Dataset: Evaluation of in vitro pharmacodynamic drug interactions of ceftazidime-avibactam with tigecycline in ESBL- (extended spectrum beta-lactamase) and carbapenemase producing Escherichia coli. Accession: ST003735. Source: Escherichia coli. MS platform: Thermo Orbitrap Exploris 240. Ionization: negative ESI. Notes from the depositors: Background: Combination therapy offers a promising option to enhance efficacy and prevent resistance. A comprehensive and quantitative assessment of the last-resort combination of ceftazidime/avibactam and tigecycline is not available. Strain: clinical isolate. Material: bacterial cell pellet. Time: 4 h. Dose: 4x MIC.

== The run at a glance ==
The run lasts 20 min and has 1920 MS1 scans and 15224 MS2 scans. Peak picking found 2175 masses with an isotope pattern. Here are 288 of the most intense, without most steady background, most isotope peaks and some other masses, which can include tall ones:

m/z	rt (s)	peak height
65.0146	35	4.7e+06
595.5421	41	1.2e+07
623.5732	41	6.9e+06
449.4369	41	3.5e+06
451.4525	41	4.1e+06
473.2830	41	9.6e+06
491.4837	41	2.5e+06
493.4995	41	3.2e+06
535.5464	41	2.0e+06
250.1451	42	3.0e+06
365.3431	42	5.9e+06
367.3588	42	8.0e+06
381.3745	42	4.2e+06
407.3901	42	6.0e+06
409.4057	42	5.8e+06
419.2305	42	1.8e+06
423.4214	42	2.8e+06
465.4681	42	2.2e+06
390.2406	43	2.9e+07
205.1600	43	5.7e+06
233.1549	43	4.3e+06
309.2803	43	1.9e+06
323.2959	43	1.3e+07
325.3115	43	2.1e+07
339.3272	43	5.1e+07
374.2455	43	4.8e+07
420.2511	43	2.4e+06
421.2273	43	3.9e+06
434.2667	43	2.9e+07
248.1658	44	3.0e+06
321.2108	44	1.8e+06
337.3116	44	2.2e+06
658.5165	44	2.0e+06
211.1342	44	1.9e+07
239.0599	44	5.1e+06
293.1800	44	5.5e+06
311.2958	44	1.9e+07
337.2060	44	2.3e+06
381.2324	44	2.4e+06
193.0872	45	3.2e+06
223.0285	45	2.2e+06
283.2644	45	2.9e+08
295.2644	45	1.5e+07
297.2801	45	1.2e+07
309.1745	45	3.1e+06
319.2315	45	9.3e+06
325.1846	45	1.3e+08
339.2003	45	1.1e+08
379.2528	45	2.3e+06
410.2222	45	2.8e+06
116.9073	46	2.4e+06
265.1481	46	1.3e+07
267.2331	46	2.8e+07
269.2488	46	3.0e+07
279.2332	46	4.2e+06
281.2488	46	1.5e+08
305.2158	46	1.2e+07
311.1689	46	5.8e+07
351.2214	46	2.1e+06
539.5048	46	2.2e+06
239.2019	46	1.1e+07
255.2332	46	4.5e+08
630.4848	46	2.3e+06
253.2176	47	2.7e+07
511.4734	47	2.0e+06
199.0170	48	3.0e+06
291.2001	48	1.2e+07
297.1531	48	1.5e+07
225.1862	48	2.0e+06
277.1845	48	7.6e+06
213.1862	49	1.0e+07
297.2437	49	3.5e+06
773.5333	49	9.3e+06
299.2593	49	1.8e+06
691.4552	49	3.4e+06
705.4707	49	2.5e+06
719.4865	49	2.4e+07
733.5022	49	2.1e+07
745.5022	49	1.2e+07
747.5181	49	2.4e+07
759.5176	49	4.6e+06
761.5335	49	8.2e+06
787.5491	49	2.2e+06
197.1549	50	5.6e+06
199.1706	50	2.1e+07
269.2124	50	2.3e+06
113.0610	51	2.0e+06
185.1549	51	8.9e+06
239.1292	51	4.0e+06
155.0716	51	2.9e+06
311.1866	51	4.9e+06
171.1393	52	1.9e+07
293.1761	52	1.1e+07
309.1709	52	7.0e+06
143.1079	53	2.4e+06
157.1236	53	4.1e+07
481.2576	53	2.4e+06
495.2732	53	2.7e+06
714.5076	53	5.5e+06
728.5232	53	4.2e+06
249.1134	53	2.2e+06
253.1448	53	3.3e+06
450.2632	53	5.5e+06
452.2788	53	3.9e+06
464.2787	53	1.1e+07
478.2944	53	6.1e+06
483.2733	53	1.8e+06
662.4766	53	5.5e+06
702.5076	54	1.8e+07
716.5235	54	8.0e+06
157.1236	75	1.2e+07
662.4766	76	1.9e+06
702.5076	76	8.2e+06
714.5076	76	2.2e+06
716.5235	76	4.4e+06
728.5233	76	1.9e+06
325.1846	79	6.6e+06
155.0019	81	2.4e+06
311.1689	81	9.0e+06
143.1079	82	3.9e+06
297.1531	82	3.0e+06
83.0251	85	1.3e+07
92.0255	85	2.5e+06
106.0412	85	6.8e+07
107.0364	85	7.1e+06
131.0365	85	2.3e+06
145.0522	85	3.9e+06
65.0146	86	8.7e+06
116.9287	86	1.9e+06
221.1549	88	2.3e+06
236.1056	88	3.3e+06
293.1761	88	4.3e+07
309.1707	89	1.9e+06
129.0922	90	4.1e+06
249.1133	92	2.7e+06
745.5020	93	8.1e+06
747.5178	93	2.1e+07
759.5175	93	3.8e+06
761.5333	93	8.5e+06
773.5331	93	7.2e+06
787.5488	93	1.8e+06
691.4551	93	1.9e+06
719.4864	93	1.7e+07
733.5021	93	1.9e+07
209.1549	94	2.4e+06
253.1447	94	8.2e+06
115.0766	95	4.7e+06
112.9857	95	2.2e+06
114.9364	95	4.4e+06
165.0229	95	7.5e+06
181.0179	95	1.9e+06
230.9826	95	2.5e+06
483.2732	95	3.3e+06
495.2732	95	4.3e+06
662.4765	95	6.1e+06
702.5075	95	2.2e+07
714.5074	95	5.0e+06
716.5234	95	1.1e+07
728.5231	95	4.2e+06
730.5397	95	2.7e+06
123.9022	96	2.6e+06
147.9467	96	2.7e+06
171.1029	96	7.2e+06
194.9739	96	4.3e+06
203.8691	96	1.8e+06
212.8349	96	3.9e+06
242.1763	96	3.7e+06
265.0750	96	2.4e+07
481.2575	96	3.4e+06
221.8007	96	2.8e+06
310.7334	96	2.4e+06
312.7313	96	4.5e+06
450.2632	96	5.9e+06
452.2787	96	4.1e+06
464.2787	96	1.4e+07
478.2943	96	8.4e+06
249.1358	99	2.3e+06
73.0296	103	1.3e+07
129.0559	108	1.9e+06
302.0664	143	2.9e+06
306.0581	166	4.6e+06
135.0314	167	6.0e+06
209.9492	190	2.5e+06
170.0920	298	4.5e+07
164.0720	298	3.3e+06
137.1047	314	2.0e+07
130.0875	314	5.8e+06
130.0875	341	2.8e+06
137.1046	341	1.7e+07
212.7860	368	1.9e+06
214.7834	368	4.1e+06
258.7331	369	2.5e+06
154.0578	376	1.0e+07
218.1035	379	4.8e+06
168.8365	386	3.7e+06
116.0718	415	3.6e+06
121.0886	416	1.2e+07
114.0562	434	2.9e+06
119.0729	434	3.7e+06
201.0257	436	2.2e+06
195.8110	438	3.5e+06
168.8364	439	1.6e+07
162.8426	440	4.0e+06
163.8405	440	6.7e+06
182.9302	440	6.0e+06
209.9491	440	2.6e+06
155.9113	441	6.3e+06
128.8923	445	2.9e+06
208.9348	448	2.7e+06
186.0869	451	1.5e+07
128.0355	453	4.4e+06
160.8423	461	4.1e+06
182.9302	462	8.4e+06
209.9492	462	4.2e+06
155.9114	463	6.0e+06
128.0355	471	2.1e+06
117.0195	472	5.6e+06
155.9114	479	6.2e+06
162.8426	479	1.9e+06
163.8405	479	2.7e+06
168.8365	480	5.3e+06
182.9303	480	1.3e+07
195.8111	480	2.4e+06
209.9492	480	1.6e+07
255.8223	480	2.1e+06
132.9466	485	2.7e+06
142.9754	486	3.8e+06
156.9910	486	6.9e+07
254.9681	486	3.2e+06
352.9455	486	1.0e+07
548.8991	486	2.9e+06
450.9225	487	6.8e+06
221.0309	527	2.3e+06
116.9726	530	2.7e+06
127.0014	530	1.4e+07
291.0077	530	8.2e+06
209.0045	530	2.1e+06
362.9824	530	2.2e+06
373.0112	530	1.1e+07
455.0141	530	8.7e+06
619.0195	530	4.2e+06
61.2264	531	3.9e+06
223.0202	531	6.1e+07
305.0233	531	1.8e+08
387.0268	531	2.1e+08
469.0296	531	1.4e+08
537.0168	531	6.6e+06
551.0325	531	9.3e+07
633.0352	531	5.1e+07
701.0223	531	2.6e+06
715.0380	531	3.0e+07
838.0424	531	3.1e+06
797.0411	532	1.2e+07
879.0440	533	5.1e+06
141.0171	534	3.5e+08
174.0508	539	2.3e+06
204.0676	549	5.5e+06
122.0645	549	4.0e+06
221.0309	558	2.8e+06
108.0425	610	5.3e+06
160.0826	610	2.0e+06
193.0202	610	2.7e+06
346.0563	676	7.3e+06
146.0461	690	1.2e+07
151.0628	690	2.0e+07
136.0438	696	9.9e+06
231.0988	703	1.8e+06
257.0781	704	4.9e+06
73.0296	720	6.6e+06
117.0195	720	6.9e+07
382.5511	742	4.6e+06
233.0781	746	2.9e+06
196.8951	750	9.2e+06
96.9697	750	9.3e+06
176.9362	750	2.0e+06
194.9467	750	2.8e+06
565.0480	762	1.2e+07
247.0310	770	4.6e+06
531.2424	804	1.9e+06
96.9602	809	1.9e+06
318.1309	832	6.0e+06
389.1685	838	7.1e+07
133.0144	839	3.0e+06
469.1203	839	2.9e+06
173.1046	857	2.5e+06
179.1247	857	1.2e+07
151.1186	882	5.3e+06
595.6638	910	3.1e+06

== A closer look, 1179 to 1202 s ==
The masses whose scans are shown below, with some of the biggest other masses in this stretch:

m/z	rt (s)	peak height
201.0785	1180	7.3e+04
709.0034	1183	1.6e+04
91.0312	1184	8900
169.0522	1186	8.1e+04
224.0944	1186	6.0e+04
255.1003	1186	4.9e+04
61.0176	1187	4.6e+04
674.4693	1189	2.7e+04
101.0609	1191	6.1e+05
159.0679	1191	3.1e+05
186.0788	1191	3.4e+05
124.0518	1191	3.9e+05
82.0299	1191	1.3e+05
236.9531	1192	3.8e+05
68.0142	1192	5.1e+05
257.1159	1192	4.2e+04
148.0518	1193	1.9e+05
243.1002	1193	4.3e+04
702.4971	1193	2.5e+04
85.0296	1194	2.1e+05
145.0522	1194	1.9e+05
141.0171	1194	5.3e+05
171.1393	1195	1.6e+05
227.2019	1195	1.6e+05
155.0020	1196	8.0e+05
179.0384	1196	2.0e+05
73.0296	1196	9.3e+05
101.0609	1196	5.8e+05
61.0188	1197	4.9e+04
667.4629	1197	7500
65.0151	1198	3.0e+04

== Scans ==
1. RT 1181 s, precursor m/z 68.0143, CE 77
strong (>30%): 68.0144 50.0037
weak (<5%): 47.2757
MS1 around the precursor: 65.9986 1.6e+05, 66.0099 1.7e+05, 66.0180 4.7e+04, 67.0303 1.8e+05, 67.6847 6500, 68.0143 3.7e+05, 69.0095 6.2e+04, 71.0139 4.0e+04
C3H2NO-; most likely C3H3NO as [M-H]-. No structure assigned. A better scan would help confirm this. Confidence 0.84.
Peak assignments: 50.0037 C3N- (H2O lost); 68.0144 precursor

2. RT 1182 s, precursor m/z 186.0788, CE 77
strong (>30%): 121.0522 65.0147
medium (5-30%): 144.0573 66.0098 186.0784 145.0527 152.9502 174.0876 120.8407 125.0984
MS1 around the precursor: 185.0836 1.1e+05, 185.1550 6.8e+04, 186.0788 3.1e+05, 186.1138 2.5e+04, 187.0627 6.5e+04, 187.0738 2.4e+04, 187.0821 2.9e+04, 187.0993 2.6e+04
C9H8N5-; most likely C9H9N5 as [M-H]-. No structure assigned. Confidence 0.72.
Peak assignments: 65.0147 C3HN2-; 121.0522 C5H5N4- (C4H3N lost); 144.0573 C8H6N3- (CH2N2 lost); 145.0527 C7H5N4- (C2H3N lost); 186.0784 precursor

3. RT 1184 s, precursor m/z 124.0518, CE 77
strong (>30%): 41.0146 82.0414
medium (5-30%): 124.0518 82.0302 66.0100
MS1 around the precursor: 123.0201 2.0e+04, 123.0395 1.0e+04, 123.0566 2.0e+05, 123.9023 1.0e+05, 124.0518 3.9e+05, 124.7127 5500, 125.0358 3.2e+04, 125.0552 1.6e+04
Composition C5H6N3O-; not identified further. Confidence 1.00.
Peak assignments: 82.0302 C4H4NO- (CH2N2 lost); 82.0414 C3H4N3- (C2H2O lost); 124.0518 precursor

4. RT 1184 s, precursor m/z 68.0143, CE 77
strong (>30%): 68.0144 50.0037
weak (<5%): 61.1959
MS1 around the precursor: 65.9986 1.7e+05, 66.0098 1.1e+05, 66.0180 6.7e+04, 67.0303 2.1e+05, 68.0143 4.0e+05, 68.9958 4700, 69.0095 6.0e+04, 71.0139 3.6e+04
C3H2NO-; most likely C3H3NO as [M-H]-. No structure assigned. A better scan would help confirm this. Confidence 0.90.
Peak assignments: 50.0037 C3N- (H2O lost); 68.0144 precursor
Possible structures for C3H3NO [M-H]- (probability): 2-aminocycloprop-2-en-1-one, Nc1cc1=O, p=4%; Propiolamide, C#CC(N)=O, p=4%; Acetyl cyanide, CC(=O)C#N, p=3%; something else, p=89%

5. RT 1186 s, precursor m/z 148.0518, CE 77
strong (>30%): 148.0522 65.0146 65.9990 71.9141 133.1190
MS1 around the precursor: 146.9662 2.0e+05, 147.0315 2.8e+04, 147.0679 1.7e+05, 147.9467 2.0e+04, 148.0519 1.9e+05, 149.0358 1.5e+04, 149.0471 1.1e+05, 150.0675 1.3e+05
C7H6N3O-; most likely C7H7N3O as [M-H]-. No structure assigned. Confidence 0.90.
Peak assignments: 65.0146 C3HN2- (C4H5NO lost); 65.9990 C3NO- (C4H6N2 lost); 148.0522 precursor
Possible structures for C7H7N3O [M-H]- (probability): 5-methyl-3H-[1,2,4]triazolo[1,5-a]pyridin-7-one, Cc1cc(=O)cc2nc[nH]n12, p=7%; 5-methyl-3H-pyrrolo[2,1-f][1,2,4]triazin-4-one, Cc1ccn2nc[nH]c(=O)c12, p=3%; 3-cyclopropyl-5-oxo-1,4-dihydropyrazole-4-carbonitrile, N#CC1C(=O)NN=C1C1CC1, p=3%; something else, p=87%

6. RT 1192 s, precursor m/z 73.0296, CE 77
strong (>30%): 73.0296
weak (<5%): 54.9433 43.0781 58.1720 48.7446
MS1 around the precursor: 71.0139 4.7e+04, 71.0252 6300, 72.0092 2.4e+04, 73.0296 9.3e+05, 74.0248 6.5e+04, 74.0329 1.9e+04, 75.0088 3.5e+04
Composition C3H5O2-; not identified further. A better scan would help confirm this.

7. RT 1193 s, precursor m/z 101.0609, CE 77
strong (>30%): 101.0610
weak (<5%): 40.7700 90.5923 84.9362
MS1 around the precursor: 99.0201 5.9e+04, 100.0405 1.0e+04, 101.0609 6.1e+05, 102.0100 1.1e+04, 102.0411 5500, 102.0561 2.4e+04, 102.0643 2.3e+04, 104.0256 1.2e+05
Composition C5H9O2-; not identified further. A better scan would help confirm this.

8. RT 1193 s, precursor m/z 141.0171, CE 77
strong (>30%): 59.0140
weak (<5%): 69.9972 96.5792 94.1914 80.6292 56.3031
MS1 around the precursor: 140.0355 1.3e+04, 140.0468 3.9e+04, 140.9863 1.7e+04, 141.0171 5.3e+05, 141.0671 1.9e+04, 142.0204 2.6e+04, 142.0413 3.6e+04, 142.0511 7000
Best ion formula, uncertain: C4H6NaO4-. Another ion of the same compound would help confirm this. Confidence 0.88.
Peak assignments: 59.0140 C2H3O2- (C2H3NaO2 lost)

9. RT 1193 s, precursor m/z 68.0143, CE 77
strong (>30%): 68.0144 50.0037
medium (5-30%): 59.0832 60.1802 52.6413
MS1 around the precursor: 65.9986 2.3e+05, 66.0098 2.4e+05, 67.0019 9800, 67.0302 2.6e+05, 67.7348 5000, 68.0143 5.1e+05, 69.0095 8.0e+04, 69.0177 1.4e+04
C3H2NO-; most likely C3H3NO as [M-H]-. No structure assigned. A better scan would help confirm this. Confidence 0.83.
Peak assignments: 50.0037 C3N- (H2O lost); 68.0144 precursor
Possible structures for C3H3NO [M-H]- (probability): 2-aminocycloprop-2-en-1-one, Nc1cc1=O, p=12%; Propiolamide, C#CC(N)=O, p=5%; 2-hydroxyprop-2-enenitrile, C=C(O)C#N, p=3%; something else, p=80%

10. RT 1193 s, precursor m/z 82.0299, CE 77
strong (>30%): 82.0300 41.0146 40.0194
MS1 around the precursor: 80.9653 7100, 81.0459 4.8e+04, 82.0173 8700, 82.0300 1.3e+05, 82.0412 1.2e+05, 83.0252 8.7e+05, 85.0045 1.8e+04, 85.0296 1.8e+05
Composition C4H4NO-; not identified further. May be an in-source fragment. The spectrum may be mixed.

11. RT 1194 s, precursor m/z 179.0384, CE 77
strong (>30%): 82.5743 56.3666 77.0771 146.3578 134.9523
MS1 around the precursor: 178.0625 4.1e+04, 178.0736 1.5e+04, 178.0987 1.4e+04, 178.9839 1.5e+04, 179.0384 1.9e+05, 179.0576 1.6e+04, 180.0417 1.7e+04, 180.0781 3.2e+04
Composition C6H11O4S-; not identified further. A better scan would help confirm this. Some main peaks are unassigned, so the spectrum may be mixed.

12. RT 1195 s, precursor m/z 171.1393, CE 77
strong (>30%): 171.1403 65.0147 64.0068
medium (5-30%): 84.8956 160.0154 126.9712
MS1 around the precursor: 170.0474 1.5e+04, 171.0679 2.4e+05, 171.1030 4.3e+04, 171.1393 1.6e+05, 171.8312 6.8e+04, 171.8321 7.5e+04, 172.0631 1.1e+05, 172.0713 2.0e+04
Composition C10H19O2-; not identified further. The spectrum may be mixed.

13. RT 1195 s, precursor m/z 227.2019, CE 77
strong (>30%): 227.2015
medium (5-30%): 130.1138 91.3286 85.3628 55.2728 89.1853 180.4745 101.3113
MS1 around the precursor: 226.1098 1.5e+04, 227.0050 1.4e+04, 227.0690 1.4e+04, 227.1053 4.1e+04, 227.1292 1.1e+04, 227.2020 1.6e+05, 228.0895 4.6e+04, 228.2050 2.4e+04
Composition C14H27O2-; not identified further. A better scan would help confirm this. Some main peaks are unassigned, so the spectrum may be mixed.

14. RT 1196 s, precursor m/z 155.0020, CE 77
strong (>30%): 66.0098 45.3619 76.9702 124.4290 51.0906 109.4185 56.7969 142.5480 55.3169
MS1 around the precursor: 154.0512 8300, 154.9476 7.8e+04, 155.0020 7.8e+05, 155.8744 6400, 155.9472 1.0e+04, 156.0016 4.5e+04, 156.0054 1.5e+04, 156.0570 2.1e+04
Best ion formula, uncertain: C3H7O5S-. A better scan would help confirm this. Some main peaks are unassigned, so the spectrum may be mixed.

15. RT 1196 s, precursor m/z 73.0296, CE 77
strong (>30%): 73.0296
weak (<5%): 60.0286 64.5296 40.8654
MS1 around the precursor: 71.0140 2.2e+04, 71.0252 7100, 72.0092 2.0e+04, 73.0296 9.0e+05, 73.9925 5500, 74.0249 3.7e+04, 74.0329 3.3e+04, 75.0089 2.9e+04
Composition C3H5O2-; not identified further. A better scan would help confirm this.

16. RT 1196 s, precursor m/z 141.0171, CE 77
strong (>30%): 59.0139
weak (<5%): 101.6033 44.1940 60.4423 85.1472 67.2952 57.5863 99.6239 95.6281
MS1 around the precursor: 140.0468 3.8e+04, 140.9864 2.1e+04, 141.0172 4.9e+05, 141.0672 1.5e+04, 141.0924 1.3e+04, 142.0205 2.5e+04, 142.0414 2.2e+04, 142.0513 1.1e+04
Composition C4H6NaO4-; not identified further. Another ion of the same compound would help confirm this. Confidence 0.90.
Peak assignments: 59.0139 C2H3O2- (C2H3NaO2 lost)

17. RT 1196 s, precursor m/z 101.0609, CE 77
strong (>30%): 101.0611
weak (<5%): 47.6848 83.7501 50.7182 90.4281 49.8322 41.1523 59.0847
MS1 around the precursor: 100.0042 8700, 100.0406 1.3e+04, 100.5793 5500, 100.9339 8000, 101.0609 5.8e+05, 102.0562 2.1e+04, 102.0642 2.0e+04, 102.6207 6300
Composition C5H9O2-; not identified further. A better scan would help confirm this.

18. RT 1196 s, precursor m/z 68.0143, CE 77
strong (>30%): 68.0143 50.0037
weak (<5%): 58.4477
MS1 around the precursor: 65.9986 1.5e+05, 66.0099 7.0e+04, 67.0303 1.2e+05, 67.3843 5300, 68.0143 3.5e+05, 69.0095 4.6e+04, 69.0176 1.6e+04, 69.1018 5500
C3H2NO-; most likely C3H3NO as [M-H]-. No structure assigned. A better scan would help confirm this. Confidence 0.86.
Peak assignments: 50.0037 C3N- (H2O lost); 68.0143 precursor

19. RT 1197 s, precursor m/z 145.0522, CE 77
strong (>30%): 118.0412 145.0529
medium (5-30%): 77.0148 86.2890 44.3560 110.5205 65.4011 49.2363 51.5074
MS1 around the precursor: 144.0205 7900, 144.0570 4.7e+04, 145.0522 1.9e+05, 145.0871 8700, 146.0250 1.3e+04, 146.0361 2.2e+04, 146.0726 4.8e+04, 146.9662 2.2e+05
C7H5N4-; most likely C7H6N4 as [M-H]-. No structure assigned. Confidence 0.99.
Peak assignments: 77.0148 C4HN2- (C3H4N2 lost); 118.0412 C6H4N3- (HCN lost); 145.0529 precursor

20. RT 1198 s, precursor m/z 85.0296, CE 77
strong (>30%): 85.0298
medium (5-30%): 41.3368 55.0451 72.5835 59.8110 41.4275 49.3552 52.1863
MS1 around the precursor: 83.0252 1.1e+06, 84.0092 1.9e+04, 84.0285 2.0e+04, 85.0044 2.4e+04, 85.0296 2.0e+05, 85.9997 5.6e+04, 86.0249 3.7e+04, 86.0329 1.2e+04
Best ion formula, uncertain: C4H5O2-. A better scan would help confirm this. Some main peaks are unassigned, so the spectrum may be mixed.

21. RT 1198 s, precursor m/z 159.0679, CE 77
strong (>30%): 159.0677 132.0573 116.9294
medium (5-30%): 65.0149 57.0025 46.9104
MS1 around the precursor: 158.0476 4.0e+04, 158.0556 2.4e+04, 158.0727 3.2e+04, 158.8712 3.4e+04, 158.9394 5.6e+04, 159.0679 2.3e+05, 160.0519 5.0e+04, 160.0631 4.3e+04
C8H7N4-; most likely C8H8N4 as [M-H]-. No structure assigned. Confidence 0.80.
Peak assignments: 65.0149 C3HN2- (C5H6N2 lost); 132.0573 C7H6N3- (HCN lost); 159.0677 precursor

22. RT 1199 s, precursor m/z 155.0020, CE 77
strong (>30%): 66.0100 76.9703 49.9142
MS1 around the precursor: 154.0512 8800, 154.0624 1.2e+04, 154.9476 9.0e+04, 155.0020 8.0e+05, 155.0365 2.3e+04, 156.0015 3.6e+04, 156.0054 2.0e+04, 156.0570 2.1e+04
Best ion formula, uncertain: C3H7O5S-. A better scan would help confirm this.

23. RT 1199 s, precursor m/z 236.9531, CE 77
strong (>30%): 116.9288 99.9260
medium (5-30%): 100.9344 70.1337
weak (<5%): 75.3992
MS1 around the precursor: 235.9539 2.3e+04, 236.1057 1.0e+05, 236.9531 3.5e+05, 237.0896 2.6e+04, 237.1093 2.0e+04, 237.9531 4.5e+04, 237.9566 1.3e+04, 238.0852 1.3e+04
Likely inorganic or metal-containing ion. A better scan would help confirm this. Confidence 0.78.

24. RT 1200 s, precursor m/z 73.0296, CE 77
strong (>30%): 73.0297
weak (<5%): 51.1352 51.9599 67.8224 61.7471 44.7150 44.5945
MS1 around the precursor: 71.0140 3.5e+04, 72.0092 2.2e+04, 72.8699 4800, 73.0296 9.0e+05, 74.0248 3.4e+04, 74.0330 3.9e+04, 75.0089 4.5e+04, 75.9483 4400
Composition C3H5O2-; not identified further. A better scan would help confirm this.

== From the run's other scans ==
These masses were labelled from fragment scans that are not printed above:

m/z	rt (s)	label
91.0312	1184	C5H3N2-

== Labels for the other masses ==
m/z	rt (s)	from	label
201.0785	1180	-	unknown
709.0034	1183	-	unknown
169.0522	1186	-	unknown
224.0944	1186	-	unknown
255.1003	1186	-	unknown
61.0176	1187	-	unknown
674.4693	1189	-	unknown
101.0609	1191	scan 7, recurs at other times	probably C5H9O2- (perhaps background, or a peak's tail)
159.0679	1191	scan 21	probably C8H8N4 [M-H]-
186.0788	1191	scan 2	probably C9H9N5 [M-H]-
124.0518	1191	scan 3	C5H6N3O-
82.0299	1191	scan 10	probably C4H4NO- (the spectrum may be mixed)
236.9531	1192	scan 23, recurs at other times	probably an inorganic or metal-containing ion (perhaps background, or a peak's tail)
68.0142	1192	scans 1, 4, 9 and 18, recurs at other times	probably C3H3NO [M-H]- (perhaps background, or a peak's tail)
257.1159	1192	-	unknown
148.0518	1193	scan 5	probably C7H7N3O [M-H]-
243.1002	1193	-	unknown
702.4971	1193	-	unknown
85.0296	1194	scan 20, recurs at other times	tentatively C4H5O2- (the spectrum may be mixed) (perhaps background, or a peak's tail)
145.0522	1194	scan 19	probably C7H6N4 [M-H]-
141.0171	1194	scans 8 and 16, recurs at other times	tentatively C4H6NaO4- (perhaps background, or a peak's tail)
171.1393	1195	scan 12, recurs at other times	probably C10H19O2- (the spectrum may be mixed) (perhaps background, or a peak's tail)
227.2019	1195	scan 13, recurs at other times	probably C14H27O2- (the spectrum may be mixed) (perhaps background, or a peak's tail)
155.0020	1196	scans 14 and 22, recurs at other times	tentatively C3H7O5S- (the spectrum may be mixed) (perhaps background, or a peak's tail)
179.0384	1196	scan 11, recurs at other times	probably C6H11O4S- (the spectrum may be mixed) (perhaps background, or a peak's tail)
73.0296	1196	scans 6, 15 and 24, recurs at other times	probably C3H5O2- (perhaps background, or a peak's tail)
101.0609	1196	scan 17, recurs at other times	probably C5H9O2- (perhaps background, or a peak's tail)
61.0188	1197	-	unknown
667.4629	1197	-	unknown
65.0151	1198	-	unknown